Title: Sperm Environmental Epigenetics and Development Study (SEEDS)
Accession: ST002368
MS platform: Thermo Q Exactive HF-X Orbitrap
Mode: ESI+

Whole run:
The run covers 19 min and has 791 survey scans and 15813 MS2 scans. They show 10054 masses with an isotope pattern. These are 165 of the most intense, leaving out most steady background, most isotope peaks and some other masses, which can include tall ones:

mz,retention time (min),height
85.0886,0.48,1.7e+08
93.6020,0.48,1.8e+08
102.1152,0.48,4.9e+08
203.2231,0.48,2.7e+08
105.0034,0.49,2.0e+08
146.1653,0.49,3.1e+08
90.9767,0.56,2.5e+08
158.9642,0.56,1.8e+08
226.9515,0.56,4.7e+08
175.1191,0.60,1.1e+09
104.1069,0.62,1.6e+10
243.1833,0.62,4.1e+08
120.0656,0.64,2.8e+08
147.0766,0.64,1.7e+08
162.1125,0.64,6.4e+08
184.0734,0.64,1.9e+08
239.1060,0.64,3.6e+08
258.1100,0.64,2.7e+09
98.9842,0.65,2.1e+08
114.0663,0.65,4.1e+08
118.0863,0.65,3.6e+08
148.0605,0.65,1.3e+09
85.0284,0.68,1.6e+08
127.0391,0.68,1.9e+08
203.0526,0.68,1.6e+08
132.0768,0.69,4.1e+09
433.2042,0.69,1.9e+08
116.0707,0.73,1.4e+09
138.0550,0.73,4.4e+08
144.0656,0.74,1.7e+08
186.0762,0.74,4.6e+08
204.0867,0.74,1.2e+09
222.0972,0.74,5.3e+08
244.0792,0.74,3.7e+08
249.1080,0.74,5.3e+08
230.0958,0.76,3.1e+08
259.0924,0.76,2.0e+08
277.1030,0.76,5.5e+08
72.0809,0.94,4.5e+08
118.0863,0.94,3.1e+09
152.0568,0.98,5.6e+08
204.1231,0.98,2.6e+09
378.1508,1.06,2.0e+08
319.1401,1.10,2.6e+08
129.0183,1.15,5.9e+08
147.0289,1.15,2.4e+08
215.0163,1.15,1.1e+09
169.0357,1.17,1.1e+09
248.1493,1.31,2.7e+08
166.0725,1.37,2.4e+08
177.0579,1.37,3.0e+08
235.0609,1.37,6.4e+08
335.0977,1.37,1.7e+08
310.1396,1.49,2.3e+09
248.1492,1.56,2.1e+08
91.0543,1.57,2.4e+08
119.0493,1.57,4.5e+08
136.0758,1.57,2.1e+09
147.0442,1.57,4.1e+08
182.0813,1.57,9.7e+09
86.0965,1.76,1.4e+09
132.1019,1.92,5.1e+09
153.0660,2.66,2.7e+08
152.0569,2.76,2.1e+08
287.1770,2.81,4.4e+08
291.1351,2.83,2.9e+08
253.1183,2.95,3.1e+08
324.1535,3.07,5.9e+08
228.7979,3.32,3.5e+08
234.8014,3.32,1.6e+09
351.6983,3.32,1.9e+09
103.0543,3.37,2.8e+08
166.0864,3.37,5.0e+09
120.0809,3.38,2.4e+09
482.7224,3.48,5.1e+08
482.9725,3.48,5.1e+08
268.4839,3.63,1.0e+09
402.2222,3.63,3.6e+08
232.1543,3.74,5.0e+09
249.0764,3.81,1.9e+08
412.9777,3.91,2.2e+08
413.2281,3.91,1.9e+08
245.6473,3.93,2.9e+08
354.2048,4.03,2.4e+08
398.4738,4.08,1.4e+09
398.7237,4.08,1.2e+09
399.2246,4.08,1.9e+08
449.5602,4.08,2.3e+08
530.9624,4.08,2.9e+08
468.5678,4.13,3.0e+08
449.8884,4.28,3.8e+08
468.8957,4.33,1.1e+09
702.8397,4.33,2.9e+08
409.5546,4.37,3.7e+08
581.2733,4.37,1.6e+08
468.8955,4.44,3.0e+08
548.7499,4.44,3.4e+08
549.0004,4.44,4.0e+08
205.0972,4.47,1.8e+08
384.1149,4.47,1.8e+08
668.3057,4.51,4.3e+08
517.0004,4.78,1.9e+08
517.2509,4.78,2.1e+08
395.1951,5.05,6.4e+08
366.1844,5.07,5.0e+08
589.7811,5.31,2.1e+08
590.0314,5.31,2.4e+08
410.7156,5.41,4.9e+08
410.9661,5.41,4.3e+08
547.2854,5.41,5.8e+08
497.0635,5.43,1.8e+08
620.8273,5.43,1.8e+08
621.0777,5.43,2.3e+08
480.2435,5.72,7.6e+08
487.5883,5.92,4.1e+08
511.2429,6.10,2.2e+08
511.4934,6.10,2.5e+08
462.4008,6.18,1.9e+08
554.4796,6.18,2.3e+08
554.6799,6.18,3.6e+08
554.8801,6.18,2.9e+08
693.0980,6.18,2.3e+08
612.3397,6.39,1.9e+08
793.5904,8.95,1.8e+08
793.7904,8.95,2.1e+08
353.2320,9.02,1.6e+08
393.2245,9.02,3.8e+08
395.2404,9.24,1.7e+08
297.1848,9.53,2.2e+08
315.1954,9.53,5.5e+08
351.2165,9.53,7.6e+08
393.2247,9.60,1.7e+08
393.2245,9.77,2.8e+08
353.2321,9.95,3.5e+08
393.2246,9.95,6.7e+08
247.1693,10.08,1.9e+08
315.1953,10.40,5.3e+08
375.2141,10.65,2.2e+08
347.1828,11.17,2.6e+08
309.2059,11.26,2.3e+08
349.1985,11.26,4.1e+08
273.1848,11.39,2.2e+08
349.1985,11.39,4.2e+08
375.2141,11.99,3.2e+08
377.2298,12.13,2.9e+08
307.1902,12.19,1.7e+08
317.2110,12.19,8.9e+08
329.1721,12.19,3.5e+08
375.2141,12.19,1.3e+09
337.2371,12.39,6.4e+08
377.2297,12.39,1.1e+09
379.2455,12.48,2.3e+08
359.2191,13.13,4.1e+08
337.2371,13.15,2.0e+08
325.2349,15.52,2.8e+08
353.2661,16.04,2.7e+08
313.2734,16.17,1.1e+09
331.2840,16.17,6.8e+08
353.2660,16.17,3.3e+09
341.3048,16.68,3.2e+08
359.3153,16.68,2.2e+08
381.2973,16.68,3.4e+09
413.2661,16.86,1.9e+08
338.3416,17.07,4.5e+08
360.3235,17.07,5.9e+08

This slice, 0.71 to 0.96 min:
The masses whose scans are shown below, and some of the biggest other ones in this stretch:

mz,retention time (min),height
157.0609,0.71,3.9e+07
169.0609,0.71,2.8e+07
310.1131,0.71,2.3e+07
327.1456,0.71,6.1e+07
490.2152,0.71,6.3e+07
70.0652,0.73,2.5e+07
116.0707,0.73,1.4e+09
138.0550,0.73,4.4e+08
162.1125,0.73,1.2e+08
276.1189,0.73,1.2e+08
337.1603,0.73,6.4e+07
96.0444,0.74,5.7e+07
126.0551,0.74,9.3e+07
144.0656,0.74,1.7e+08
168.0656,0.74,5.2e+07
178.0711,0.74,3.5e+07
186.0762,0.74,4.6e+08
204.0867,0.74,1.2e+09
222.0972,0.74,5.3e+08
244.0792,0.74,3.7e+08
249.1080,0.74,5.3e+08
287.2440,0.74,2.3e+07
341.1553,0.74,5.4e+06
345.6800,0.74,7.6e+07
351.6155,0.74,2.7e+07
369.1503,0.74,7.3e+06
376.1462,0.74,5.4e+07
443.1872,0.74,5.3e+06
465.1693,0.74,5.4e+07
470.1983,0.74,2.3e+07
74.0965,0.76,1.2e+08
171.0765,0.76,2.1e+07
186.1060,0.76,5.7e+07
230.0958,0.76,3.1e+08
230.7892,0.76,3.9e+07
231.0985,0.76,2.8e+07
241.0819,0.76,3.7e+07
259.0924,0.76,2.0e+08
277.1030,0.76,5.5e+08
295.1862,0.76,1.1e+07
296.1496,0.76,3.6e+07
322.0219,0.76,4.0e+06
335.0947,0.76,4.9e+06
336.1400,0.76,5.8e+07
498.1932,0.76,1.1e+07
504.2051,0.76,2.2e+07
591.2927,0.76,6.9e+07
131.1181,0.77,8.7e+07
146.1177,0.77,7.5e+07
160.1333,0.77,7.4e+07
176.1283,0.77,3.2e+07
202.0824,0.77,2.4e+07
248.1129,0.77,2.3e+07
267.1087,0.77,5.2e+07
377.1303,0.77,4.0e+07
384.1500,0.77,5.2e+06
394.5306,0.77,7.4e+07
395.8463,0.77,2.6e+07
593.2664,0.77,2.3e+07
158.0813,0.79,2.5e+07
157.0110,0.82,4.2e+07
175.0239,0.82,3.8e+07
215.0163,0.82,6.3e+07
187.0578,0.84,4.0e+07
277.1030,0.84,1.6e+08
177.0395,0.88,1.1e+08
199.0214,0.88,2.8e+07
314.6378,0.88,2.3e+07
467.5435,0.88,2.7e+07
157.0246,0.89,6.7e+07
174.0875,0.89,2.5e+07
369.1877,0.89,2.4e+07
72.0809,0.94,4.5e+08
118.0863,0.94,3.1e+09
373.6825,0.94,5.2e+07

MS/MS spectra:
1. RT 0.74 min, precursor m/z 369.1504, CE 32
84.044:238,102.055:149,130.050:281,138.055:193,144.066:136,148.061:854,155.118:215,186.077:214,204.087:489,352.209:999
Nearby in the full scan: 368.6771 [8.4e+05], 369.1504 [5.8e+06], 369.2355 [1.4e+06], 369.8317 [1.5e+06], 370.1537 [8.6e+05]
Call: Low-mass fragments fit 155.118 C8H15N2O+, 148.061 C5H10NO4+, 144.066 C6H10NO3+, 138.055 C7H8NO2+, 130.050 C5H8NO3+, 102.055 C4H8NO2+, 84.044 C4H6NO+. Commonly read as 84.044 (glutamate or glutamine fragment), though other structures fit. No formula scored well. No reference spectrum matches.

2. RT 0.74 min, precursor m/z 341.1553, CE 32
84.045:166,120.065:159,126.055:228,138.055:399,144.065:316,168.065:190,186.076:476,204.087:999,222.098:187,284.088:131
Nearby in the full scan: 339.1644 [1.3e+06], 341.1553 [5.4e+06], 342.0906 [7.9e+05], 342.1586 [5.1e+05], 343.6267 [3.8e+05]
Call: Ion formula probably C12H25N2O9+. (p = 0.53).
Peak formulas, by exact mass: 222.098 = C8H16NO6+; 204.087 = C8H14NO5+; 186.076 = C8H12NO4+; 168.065 = C8H10NO3+; 144.065 = C6H10NO3+; 138.055 = C7H8NO2+; 126.055 = C6H8NO2+; 120.065 = C4H10NO3+; 84.045 = C4H6NO+

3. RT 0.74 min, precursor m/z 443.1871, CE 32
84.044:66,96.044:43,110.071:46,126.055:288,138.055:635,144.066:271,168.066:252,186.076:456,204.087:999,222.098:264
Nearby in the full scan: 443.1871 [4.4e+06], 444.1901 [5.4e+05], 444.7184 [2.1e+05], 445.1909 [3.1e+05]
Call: Ion formula probably C16H31N2O12+. (p = 0.82).
Peak formulas, by exact mass: 222.098 = C8H16NO6+; 204.087 = C8H14NO5+; 186.076 = C8H12NO4+; 168.066 = C8H10NO3+; 144.066 = C6H10NO3+; 138.055 = C7H8NO2+; 126.055 = C6H8NO2+; 96.044 = C5H6NO+; 84.044 = C4H6NO+

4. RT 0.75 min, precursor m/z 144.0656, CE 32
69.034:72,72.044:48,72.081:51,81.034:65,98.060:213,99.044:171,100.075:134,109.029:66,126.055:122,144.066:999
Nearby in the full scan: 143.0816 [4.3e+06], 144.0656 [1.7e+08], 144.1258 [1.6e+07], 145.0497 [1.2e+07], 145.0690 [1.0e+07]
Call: Composition C6H10NO3+; not identified further. Possibly formed in the source. (p = 0.99).
Peak formulas, by exact mass: 144.066 = C6H10NO3+ precursor; 126.055 = C6H8NO2+ (loss of H2O); 109.029 = C6H5O2+ (loss of H2O + NH3); 100.075 = C5H10NO+ (loss of CO2); 99.044 = C5H7O2+ (loss of CH3NO); 98.060 = C5H8NO+ (loss of CH2O2); 81.034 = C5H5O+ (loss of CH5NO2); 72.081 = C4H10N+ (loss of C2O3); 72.044 = C3H6NO+ (loss of C3H4O2); 69.034 = C4H5O+ (loss of C2H5NO2)

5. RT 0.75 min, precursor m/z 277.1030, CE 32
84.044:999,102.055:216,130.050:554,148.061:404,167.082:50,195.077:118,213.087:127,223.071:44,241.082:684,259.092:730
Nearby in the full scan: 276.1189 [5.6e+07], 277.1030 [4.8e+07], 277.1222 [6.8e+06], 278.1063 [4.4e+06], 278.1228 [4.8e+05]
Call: Composition C10H17N2O7+; not identified further. (p = 1.00).
Peak formulas, by exact mass: 259.092 = C10H15N2O6+ (loss of H2O); 241.082 = C10H13N2O5+ (loss of 2 H2O); 223.071 = C10H11N2O4+ (loss of 3 H2O); 213.087 = C9H13N2O4+ (loss of CH2O2 + H2O); 195.077 = C9H11N2O3+; 167.082 = C8H11N2O2+; 148.061 = C5H10NO4+; 130.050 = C5H8NO3+; 102.055 = C4H8NO2+; 84.044 = C4H6NO+

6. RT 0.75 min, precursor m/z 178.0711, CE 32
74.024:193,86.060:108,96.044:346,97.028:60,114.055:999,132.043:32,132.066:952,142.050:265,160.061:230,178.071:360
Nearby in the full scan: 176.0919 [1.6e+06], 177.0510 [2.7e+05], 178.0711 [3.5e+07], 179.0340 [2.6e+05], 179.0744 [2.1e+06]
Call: Composition C6H12NO5+; not identified further. (p = 1.00).
Peak formulas, by exact mass: 178.071 = C6H12NO5+ precursor; 160.061 = C6H10NO4+ (loss of H2O); 142.050 = C6H8NO3+ (loss of 2 H2O); 132.066 = C5H10NO3+ (loss of CH2O2); 114.055 = C5H8NO2+ (loss of CH2O2 + H2O); 97.028 = C5H5O2+; 96.044 = C5H6NO+; 86.060 = C4H8NO+ (loss of C2H4O4); 74.024 = C2H4NO2+

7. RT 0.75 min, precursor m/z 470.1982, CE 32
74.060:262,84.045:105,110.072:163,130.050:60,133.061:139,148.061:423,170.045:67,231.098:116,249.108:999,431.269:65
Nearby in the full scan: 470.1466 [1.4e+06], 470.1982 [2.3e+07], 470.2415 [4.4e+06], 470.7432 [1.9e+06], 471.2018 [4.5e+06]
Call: Formula candidates: C17H32N3O12+ 0.73. The first would be C17H31N3O12 as [M+H]+. Assuming C17H32N3O12+: assigned product ions: 249.108 C9H17N2O6+, 231.098 C9H15N2O5+, 170.045 C7H8NO4+, 148.061 C5H10NO4+, 133.061 C4H9N2O3+, 130.050 C5H8NO3+, 110.072 C5H8N3+, 84.045 C4H6NO+, 74.060 C3H8NO+. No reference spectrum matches.

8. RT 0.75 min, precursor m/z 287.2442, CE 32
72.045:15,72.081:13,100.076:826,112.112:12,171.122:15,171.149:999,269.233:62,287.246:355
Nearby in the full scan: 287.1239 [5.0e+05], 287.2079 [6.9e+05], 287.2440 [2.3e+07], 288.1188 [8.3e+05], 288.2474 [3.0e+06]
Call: Likely N1,N12-Diacetylspermine, CC(=O)NCCCNCCCCNCCCNC(C)=O (C14H30N4O2, [M+H]+). (p = 0.73).
Possible structures for C14H30N4O2 [M+H]+ (probability): 73% N1,N12-Diacetylspermine, CC(=O)NCCCNCCCCNCCCNC(C)=O; 27% other
Peak formulas, by exact mass: 287.246 = C14H31N4O2+ precursor; 269.233 = C14H29N4O+ (loss of H2O); 171.149 = C9H19N2O+ (*CCCCNCCCNC(C)=O); 100.076 = C5H10NO+ (*CCCNC(C)=O)

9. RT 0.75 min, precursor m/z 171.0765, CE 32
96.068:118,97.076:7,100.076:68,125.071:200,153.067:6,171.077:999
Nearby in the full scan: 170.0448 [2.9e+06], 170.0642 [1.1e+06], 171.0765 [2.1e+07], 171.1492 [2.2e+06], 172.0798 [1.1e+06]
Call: Composition C7H11N2O3+; not identified further. Possibly formed in the source. (p = 1.00).
Peak formulas, by exact mass: 171.077 = C7H11N2O3+ precursor; 125.071 = C6H9N2O+ (loss of CH2O2); 100.076 = C5H10NO+ (loss of C2HNO2)

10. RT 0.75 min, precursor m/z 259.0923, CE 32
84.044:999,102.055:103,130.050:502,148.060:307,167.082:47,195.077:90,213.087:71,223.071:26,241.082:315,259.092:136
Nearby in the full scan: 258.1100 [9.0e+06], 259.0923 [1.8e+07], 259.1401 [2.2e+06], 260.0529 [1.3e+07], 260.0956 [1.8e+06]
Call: Appears at about the same time as scan 5, and together they fit one molecule, C10H16N2O7, as [M+H]+ there and [M+H-H2O]+ here. The ion is then C10H15N2O6+.
Peak formulas, by exact mass: 259.092 = C10H15N2O6+ precursor; 241.082 = C10H13N2O5+ (loss of H2O); 213.087 = C9H13N2O4+ (loss of CH2O2); 195.077 = C9H11N2O3+ (loss of CH2O2 + H2O); 167.082 = C8H11N2O2+ (loss of C2H4O4); 148.060 = C5H10NO4+; 130.050 = C5H8NO3+; 102.055 = C4H8NO2+; 84.044 = C4H6NO+

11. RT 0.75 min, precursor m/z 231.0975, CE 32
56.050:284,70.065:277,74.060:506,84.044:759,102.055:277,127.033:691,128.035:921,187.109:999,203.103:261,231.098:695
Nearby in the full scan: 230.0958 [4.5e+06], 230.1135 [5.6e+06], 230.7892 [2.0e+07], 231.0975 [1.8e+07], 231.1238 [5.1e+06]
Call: Composition C9H15N2O5+; not identified further. A better scan would help confirm this. (p = 0.98) The spectrum may be mixed.
Peak formulas, by exact mass: 231.098 = C9H15N2O5+ precursor; 203.103 = C8H15N2O4+ (loss of CO); 187.109 = C8H15N2O3+ (loss of CO2); 102.055 = C4H8NO2+; 84.044 = C4H6NO+; 74.060 = C3H8NO+; 70.065 = C4H8N+; 56.050 = C3H6N+

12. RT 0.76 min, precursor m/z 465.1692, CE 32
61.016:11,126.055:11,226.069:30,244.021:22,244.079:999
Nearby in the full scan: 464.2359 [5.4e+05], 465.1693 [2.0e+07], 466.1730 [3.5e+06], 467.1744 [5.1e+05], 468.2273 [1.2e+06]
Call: [2M+Na]+ of C8H15NO6; best candidate, uncertain: N-Acetyl-D-Mannosamine, CC(=O)NC(C=O)C(O)C(O)C(O)CO. (p = 0.64). Class: Organooxygen compounds. Another ion of the same compound would help confirm this.
Peak formulas, by exact mass: 244.079 = C8H15NNaO6+

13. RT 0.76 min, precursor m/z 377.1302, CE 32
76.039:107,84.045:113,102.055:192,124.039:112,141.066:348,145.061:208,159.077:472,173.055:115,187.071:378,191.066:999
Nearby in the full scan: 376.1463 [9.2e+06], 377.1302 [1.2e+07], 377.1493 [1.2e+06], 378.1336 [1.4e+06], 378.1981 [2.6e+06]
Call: Level 3: related to the [M+H]+ ion of Epitalon, CC(N)C(=O)NC(CCC(=O)O)C(=O)NC(CC(=O)O)C(=O)NCC(=O)O, with -CH2 (-14.0157 Da). That gives C13H20N4O9 ([M+H]+). Treat the relationship as a lead only.
Peak formulas, by exact mass: 191.066 = C6H11N2O5+; 187.071 = C7H11N2O4+; 173.055 = C6H9N2O4+; 159.077 = C6H11N2O3+; 141.066 = C6H9N2O2+; 102.055 = C4H8NO2+; 84.045 = C4H6NO+; 76.039 = C2H6NO2+

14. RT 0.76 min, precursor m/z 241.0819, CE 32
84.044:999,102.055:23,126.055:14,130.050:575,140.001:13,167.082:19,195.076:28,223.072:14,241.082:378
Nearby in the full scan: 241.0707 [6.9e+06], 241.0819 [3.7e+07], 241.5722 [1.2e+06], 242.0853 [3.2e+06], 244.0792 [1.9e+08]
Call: Elutes with scan 5, and the two masses fit one molecule, C10H16N2O7, as [M+H]+ there and [M+H-2H2O]+ here. That would make the ion C10H13N2O5+.
Peak formulas, by exact mass: 241.082 = C10H13N2O5+ precursor; 130.050 = C5H8NO3+; 84.044 = C4H6NO+

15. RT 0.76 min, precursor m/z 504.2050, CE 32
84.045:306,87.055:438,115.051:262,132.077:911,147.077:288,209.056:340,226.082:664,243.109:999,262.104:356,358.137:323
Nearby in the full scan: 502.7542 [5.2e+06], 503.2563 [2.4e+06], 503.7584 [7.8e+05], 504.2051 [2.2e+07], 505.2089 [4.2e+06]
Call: Likely formula C18H29N7O10 ([M+H]+, ion C18H30N7O10+). (p = 1.00).
Possible structures for C18H29N7O10 [M+H]+ (probability): 21% NC(=O)CCC(NC(=O)C(CC(=O)O)NC(=O)C(CCC(N)=O)NC(=O)C(N)CC(N)=O)C(=O)O (in silico); 79% other
Peak formulas, by exact mass: 358.137 = C13H20N5O7+; 243.109 = C9H15N4O4+; 226.082 = C9H12N3O4+; 209.056 = C9H9N2O4+; 147.077 = C5H11N2O3+; 132.077 = C4H10N3O2+; 115.051 = C4H7N2O2+; 87.055 = C3H7N2O+; 84.045 = C4H6NO+

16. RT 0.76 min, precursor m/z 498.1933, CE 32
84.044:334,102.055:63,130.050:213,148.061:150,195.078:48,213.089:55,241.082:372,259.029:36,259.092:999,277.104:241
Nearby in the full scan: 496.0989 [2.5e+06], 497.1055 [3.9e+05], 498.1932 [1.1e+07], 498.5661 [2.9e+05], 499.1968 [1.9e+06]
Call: Likely formula C17H29N7O9 ([M+Na]+, ion C17H29N7NaO9+). Another ion of the same compound would help confirm this. (p = 0.80).
Peak formulas, by exact mass: 195.078 = C12H12NaO+; 148.061 = C5H10NO4+; 130.050 = C5H8NO3+; 102.055 = C4H8NO2+; 84.044 = C4H6NO+

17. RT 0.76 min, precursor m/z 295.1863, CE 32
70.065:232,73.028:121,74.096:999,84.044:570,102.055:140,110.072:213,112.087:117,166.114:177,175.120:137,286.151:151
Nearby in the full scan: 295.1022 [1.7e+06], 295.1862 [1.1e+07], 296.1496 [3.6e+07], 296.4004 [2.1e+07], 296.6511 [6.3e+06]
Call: Low-mass fragments fit 112.087 C5H10N3+, 110.072 C5H8N3+, 102.055 C4H8NO2+, 84.044 C4H6NO+, 74.096 C4H12N+, 73.028 C3H5O2+, 70.065 C4H8N+. Commonly read as 110.072 (histidine immonium), 84.044 (glutamate or glutamine fragment), 70.065 (proline immonium), though other structures fit. Formula candidates: C12H27N2O6+ 0.11. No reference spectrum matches.

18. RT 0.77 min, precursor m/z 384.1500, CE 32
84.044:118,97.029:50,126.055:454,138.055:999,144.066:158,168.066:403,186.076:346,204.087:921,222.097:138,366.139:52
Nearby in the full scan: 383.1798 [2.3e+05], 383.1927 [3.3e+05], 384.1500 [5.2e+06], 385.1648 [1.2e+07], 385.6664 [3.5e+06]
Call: Gal.beta.1-4GlcNAc, CC(=O)NC1C(O)OC(CO)C(OC2OC(CO)C(O)C(O)C2O)C1O or a close isomer (C14H25NO11, [M+H]+). (p = 1.00).
Possible structures for C14H25NO11 [M+H]+ (probability): 28% Gal.beta.1-4GlcNAc, CC(=O)NC1C(O)OC(CO)C(OC2OC(CO)C(O)C(O)C2O)C1O; 14% Glycan Lacto-N-biose, CC(=O)NC1C(O)OC(CO)C(O)C1OC1OC(CO)C(O)C(O)C1O; 7% beta-Galp-(1->6)-GlcNAcp, CC(=O)NC1C(O)OC(COC2OC(CO)C(O)C(O)C2O)C(O)C1O; 3% beta-GalpNAc-(1->2)-Galp, CC(=O)NC1C(OC2C(O)OC(CO)C(O)C2O)OC(CO)C(O)C1O; 48% other
Peak formulas, by exact mass: 366.139 = C14H24NO10+ (loss of H2O); 222.097 = C8H16NO6+; 204.087 = C8H14NO5+; 186.076 = C8H12NO4+; 168.066 = C8H10NO3+; 144.066 = C6H10NO3+; 138.055 = C7H8NO2+; 126.055 = C6H8NO2+; 97.029 = C5H5O2+; 84.044 = C4H6NO+

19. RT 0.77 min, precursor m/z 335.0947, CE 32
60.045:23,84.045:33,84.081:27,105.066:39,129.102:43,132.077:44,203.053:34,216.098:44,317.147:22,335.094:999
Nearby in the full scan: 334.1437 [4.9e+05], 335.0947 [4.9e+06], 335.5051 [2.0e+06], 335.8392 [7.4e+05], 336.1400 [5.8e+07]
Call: Precursor loses C5H8O4 to 203.053. Low-mass fragments fit 129.102 C6H13N2O+, 105.066 C3H9N2O2+, 84.081 C5H10N+, 84.045 C4H6NO+, 60.045 C2H6NO+. Commonly read as 84.081 (lysine or pipecolate immonium), 84.045 (glutamate or glutamine fragment), though other structures fit. Formula candidates: C9H15N6O8+ 0.23. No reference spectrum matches.

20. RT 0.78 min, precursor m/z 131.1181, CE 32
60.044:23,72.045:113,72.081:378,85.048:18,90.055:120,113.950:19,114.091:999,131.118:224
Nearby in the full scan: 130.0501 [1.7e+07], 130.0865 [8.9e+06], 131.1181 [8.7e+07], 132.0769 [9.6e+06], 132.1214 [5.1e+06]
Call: Composition C6H15N2O+; not identified further. Possibly formed in the source. (p = 1.00).
Peak formulas, by exact mass: 131.118 = C6H15N2O+ precursor; 114.091 = C6H12NO+ (loss of NH3); 72.081 = C4H10N+ (loss of C2H5NO); 72.045 = C3H6NO+ (loss of C3H9N)

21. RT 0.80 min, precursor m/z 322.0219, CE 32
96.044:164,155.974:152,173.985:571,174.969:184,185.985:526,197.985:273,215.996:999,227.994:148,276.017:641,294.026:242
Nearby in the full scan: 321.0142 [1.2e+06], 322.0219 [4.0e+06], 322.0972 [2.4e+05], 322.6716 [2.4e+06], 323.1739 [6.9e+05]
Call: Precursor loses CO to 294.026, CH2O2 to 276.017. Low-mass fragments fit 96.044 C5H6NO+. Formula candidates: C8H15NNaO7P2+ 0.17. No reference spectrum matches.

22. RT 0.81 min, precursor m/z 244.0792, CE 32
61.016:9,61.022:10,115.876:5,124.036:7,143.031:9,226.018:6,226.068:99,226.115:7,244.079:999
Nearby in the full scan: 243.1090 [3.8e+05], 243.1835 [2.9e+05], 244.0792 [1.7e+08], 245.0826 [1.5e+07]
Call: Comes out with scan 12, and together they fit one molecule, C8H15NO6, as [2M+Na]+ there and [M+Na]+ here. [M+Na]+ of C8H15NO6; best candidate, uncertain: N-Acetyl-D-Mannosamine, CC(=O)NC(C=O)C(O)C(O)C(O)CO. (p = 0.68).
Possible structures for C8H15NO6 [M+Na]+ (probability): 68% N-Acetyl-D-Mannosamine, CC(=O)NC(C=O)C(O)C(O)C(O)CO; 7% N-acetylglucosamine, CC(=O)NC1C(O)OC(CO)C(O)C1O; 25% other
Peak formulas, by exact mass: 244.079 = C8H15NNaO6+ precursor; 226.068 = C8H13NNaO5+ (loss of H2O); 143.031 = C4H8NaO4+

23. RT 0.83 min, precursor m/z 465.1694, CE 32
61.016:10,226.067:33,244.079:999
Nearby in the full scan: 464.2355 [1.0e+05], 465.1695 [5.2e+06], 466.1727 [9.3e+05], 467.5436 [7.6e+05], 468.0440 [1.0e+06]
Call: [2M+Na]+ of C8H15NO6; best candidate, uncertain: N-Acetyl-D-Mannosamine, CC(=O)NC(C=O)C(O)C(O)C(O)CO. Another ion of the same compound would help confirm this. (p = 0.64).
Peak formulas, by exact mass: 244.079 = C8H15NNaO6+

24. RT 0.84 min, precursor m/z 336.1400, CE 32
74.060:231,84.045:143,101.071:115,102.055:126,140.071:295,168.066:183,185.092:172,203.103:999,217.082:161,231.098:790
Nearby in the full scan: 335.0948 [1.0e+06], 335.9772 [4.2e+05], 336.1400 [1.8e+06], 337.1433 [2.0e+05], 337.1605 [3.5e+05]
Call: [M+H]+ of C12H21N3O8; a weak lead is Thr-Glu-Ser, CC(O)C(N)C(=O)NC(CCC(=O)O)C(=O)NC(CO)C(=O)O or something close to it. (p = 0.52).
Possible structures for C12H21N3O8 [M+H]+ (probability): 38% Thr-Glu-Ser, CC(O)C(N)C(=O)NC(CCC(=O)O)C(=O)NC(CO)C(=O)O; 62% other
Peak formulas, by exact mass: 231.098 = C9H15N2O5+; 217.082 = C8H13N2O5+; 203.103 = C8H15N2O4+; 185.092 = C8H13N2O3+; 168.066 = C8H10NO3+; 140.071 = C7H10NO2+; 102.055 = C4H8NO2+; 101.071 = C4H9N2O+; 84.045 = C4H6NO+; 74.060 = C3H8NO+

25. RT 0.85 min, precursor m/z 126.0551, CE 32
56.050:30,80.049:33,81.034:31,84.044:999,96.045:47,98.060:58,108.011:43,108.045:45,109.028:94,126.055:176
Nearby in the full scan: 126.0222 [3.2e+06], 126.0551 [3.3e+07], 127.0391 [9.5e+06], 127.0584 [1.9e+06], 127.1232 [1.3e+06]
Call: Comes out with scan 4, which has this ion among its fragments, so it may be a piece formed before the scan. Going by this scan only: Composition C6H8NO2+; not identified further. Possibly formed in the source. (p = 1.00).
Peak formulas, by exact mass: 126.055 = C6H8NO2+ precursor; 109.028 = C6H5O2+ (loss of NH3); 108.045 = C6H6NO+ (loss of H2O); 98.060 = C5H8NO+ (loss of CO); 96.045 = C5H6NO+ (loss of CH2O); 84.044 = C4H6NO+ (loss of C2H2O)

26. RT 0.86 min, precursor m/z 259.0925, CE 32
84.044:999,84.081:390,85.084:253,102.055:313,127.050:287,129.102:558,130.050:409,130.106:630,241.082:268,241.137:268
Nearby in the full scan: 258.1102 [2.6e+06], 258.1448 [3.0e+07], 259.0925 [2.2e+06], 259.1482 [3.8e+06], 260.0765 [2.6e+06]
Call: Comes out with scan 5, and together they fit one molecule, C10H16N2O7, as [M+H]+ there and [M+H-H2O]+ here. That would make the ion C10H15N2O6+.
Peak formulas, by exact mass: 241.082 = C10H13N2O5+ (loss of H2O); 130.050 = C5H8NO3+; 129.102 = C6H13N2O+; 127.050 = C5H7N2O2+; 102.055 = C4H8NO2+; 84.081 = C5H10N+; 84.044 = C4H6NO+

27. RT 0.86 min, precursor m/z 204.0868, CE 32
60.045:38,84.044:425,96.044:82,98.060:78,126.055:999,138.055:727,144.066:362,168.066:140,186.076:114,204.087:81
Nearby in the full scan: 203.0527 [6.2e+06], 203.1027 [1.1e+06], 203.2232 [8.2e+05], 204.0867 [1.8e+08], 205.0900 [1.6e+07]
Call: Elutes with scan 12, and together they fit one molecule, C8H15NO6, as [2M+Na]+ there and [M+H-H2O]+ here. The ion is then C8H14NO5+.
Peak formulas, by exact mass: 204.087 = C8H14NO5+ precursor; 186.076 = C8H12NO4+ (loss of H2O); 168.066 = C8H10NO3+ (loss of 2 H2O); 144.066 = C6H10NO3+ (loss of C2H4O2); 138.055 = C7H8NO2+; 126.055 = C6H8NO2+ (loss of C2H6O3); 98.060 = C5H8NO+; 96.044 = C5H6NO+; 84.044 = C4H6NO+

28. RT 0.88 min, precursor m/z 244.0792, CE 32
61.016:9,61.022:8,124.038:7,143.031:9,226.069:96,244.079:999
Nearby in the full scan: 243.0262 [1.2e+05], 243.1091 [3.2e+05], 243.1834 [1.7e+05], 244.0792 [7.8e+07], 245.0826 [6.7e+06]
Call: Elutes with scan 12, and together they fit one molecule, C8H15NO6, as [2M+Na]+ there and [M+Na]+ here. [M+Na]+ of C8H15NO6; best candidate, uncertain: N-Acetyl-D-Mannosamine, CC(=O)NC(C=O)C(O)C(O)C(O)CO. (p = 0.68).
Possible structures for C8H15NO6 [M+Na]+ (probability): 68% N-Acetyl-D-Mannosamine, CC(=O)NC(C=O)C(O)C(O)C(O)CO; 7% N-acetylglucosamine, CC(=O)NC1C(O)OC(CO)C(O)C1O; 25% other
Peak formulas, by exact mass: 244.079 = C8H15NNaO6+ precursor; 226.069 = C8H13NNaO5+ (loss of H2O); 124.038 = C4H7NNaO2+

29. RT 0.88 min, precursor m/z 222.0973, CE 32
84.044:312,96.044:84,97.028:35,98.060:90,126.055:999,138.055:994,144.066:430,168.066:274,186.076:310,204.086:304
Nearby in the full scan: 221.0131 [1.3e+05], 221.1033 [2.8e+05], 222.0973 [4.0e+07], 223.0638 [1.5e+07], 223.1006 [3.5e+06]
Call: Appears at about the same time as scan 12, and the two masses fit one molecule, C8H15NO6, as [2M+Na]+ there and [M+H]+ here. Going by this scan only: N-acetylglucosamine, C8H15NO6, [M+H]+, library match (level 2). SMILES CC(O)=NC1C(O)OC(CO)C(O)C1O Could also be N-Acetyl-D-Mannosamine (CC(O)=NC(C=O)C(O)C(O)C(O)CO).
Peak formulas, by exact mass: 204.086 = C8H14NO5+ (loss of H2O); 186.076 = C8H12NO4+ (loss of 2 H2O); 168.066 = C8H10NO3+ (loss of 3 H2O); 144.066 = C6H10NO3+ (loss of C2H6O3); 138.055 = C7H8NO2+; 126.055 = C6H8NO2+; 98.060 = C5H8NO+; 97.028 = C5H5O2+; 96.044 = C5H6NO+; 84.044 = C4H6NO+

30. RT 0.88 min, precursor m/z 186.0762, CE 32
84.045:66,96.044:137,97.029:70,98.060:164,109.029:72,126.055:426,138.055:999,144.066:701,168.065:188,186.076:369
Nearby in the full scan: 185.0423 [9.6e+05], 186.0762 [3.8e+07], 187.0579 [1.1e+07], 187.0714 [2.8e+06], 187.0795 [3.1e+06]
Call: Elutes with scan 29, and together they fit one molecule, C8H15NO6, as [M+H]+ there and [M+H-2H2O]+ here. The ion is then C8H12NO4+.
Peak formulas, by exact mass: 186.076 = C8H12NO4+ precursor; 168.065 = C8H10NO3+ (loss of H2O); 144.066 = C6H10NO3+ (loss of C2H2O); 138.055 = C7H8NO2+ (loss of CH4O2); 126.055 = C6H8NO2+ (loss of C2H4O2); 109.029 = C6H5O2+ (loss of C2H7NO2); 98.060 = C5H8NO+ (loss of C3H4O3); 97.029 = C5H5O2+ (loss of C3H7NO2); 96.044 = C5H6NO+ (loss of C3H6O3); 84.045 = C4H6NO+

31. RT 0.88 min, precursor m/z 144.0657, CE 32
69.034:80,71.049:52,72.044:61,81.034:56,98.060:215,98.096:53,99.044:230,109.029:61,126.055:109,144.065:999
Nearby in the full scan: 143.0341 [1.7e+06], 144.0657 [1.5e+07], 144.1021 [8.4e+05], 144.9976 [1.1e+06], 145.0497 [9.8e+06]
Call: Comes out with scan 29, whose fragments include this mass, so it may be a piece broken off in the ion source. Without that clue: Composition C6H10NO3+; not identified further. Possibly formed in the source. (p = 0.99).
Peak formulas, by exact mass: 144.065 = C6H10NO3+ precursor; 126.055 = C6H8NO2+ (loss of H2O); 109.029 = C6H5O2+ (loss of H2O + NH3); 99.044 = C5H7O2+ (loss of CH3NO); 98.060 = C5H8NO+ (loss of CH2O2); 81.034 = C5H5O+ (loss of CH5NO2); 72.044 = C3H6NO+ (loss of C3H4O2); 71.049 = C4H7O+ (loss of C2H3NO2); 69.034 = C4H5O+ (loss of C2H5NO2)

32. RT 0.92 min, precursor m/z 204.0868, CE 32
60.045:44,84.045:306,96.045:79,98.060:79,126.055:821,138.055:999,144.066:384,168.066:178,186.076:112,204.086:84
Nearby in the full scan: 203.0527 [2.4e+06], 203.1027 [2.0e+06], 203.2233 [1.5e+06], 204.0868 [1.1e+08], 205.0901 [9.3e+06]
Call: Elutes with scan 29, and the two masses fit one molecule, C8H15NO6, as [M+H]+ there and [M+H-H2O]+ here. So this ion is probably C8H14NO5+.
Peak formulas, by exact mass: 204.086 = C8H14NO5+ precursor; 186.076 = C8H12NO4+ (loss of H2O); 168.066 = C8H10NO3+ (loss of 2 H2O); 144.066 = C6H10NO3+ (loss of C2H4O2); 138.055 = C7H8NO2+; 126.055 = C6H8NO2+ (loss of C2H6O3); 98.060 = C5H8NO+; 96.045 = C5H6NO+; 84.045 = C4H6NO+; 60.045 = C2H6NO+

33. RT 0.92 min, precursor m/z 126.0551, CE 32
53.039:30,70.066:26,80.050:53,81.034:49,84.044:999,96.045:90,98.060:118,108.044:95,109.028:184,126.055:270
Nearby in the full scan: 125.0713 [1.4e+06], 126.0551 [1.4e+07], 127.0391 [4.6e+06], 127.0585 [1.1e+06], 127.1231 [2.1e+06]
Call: Comes out with scan 29, which has this ion among its fragments, so it may be a piece broken off in the ion source. Going by this scan only: Composition C6H8NO2+; not identified further. Possibly formed in the source. (p = 1.00).
Peak formulas, by exact mass: 126.055 = C6H8NO2+ precursor; 109.028 = C6H5O2+ (loss of NH3); 108.044 = C6H6NO+ (loss of H2O); 98.060 = C5H8NO+ (loss of CO); 96.045 = C5H6NO+ (loss of CH2O); 84.044 = C4H6NO+ (loss of C2H2O); 81.034 = C5H5O+ (loss of CH3NO); 80.050 = C5H6N+ (loss of CH2O2)

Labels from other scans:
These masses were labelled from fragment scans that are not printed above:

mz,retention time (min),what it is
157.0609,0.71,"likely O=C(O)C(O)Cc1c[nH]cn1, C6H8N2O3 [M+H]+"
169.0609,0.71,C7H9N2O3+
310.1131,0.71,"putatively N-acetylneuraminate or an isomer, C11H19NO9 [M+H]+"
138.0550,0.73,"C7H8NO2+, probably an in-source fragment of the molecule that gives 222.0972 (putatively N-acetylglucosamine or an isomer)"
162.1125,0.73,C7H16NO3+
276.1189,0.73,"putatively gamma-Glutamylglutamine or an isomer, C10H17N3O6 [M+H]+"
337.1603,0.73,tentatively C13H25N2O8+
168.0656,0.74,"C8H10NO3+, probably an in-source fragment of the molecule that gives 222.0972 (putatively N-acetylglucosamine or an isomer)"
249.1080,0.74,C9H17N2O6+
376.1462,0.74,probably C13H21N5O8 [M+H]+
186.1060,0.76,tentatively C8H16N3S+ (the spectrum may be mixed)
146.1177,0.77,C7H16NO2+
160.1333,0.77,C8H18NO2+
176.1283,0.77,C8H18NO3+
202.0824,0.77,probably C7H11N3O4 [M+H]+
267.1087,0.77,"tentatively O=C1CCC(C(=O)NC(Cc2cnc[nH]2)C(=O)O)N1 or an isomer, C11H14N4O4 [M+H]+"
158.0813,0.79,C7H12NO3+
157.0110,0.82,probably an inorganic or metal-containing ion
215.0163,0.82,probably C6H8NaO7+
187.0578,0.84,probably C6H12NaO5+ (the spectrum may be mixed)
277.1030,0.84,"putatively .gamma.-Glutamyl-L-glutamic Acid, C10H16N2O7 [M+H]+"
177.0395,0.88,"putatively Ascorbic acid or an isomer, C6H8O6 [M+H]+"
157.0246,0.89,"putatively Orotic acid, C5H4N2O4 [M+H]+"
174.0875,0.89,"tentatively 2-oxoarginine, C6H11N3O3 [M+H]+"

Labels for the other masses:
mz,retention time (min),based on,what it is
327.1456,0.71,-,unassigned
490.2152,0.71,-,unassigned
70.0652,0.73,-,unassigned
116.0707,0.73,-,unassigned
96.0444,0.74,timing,probably an in-source fragment of the molecule that gives 178.0711 (C6H12NO5+)
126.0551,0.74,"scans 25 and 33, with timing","C6H8NO2+, probably an in-source fragment of the molecule that gives 222.0972 (putatively N-acetylglucosamine or an isomer)"
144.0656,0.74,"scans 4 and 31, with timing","C6H10NO3+, probably an in-source fragment of the molecule that gives 222.0972 (putatively N-acetylglucosamine or an isomer)"
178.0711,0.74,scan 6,C6H12NO5+
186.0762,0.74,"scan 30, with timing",probably [M+H-2H2O]+ of the molecule that gives 222.0972 (putatively N-acetylglucosamine or an isomer)
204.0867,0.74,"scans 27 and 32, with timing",probably [M+H-H2O]+ of the molecule that gives 222.0972 (putatively N-acetylglucosamine or an isomer)
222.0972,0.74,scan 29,"putatively N-acetylglucosamine or an isomer, C8H15NO6 [M+H]+"
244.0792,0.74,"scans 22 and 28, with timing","tentatively N-Acetyl-D-Mannosamine, C8H15NO6 [M+Na]+, though it may just be [M+Na]+ of the molecule that gives 222.0972 (putatively N-acetylglucosamine or an isomer)"
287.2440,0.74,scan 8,"likely N1,N12-Diacetylspermine, C14H30N4O2 [M+H]+"
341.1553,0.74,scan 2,tentatively C12H25N2O9+
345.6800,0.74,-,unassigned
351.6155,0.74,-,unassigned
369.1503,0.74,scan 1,unassigned
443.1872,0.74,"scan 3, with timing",probably [2M+H]+ of the molecule that gives 222.0972 (putatively N-acetylglucosamine or an isomer)
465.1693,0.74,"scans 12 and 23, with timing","tentatively N-Acetyl-D-Mannosamine, C8H15NO6 [2M+Na]+, though it may just be [2M+Na]+ of the molecule that gives 222.0972 (putatively N-acetylglucosamine or an isomer)"
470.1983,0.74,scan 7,unassigned
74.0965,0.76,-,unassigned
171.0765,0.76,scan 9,C7H11N2O3+
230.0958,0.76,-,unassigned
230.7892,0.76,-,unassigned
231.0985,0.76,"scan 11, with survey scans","probably an isotope peak of 230.0958, and not the ion that its scan alone suggests"
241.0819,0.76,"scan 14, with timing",probably [M+H-2H2O]+ of the molecule that gives 277.1030 (C10H16N2O7)
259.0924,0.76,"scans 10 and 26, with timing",probably [M+H-H2O]+ of the molecule that gives 277.1030 (C10H16N2O7)
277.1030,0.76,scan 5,"C10H17N2O7+, which with 259.0924 and 241.0819 fits [M+H]+ of C10H16N2O7"
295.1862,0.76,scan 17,unassigned
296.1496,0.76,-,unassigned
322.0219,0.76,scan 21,unassigned
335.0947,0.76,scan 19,unassigned
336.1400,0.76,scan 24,"tentatively Thr-Glu-Ser or an isomer, C12H21N3O8 [M+H]+"
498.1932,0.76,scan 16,probably C17H29N7O9 [M+Na]+
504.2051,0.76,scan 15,probably C18H29N7O10 [M+H]+
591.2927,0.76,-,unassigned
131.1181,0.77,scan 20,C6H15N2O+
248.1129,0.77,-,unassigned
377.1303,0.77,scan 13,probably C13H20N4O9 [M+H]+
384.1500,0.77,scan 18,"Gal.beta.1-4GlcNAc or an isomer, C14H25NO11 [M+H]+"
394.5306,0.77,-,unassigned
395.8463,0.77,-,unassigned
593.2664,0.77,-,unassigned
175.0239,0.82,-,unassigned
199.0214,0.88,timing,probably [M+Na]+ of the molecule that gives 177.0395 (putatively Ascorbic acid or an isomer)
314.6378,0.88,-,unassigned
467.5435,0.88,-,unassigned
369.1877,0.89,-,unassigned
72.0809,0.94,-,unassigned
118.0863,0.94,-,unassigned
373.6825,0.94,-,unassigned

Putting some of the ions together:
- At 0.74 min, 8 masses probably come from one molecule, putatively N-acetylglucosamine or an isomer (C8H15NO6): 222.0972 [M+H]+, 204.0867 [M+H-H2O]+, 186.0762 [M+H-2H2O]+, 443.1872 [2M+H]+, 126.0551 fragment, 138.0550 fragment, 144.0656 fragment and 168.0656 fragment.
- At 0.76 min, 3 masses probably come from one molecule, C10H16N2O7: 277.1030 [M+H]+, 259.0924 [M+H-H2O]+ and 241.0819 [M+H-2H2O]+.
- At 0.88 min, 2 masses probably come from one molecule, putatively Ascorbic acid or an isomer (C6H8O6): 177.0395 [M+H]+ and 199.0214 [M+Na]+.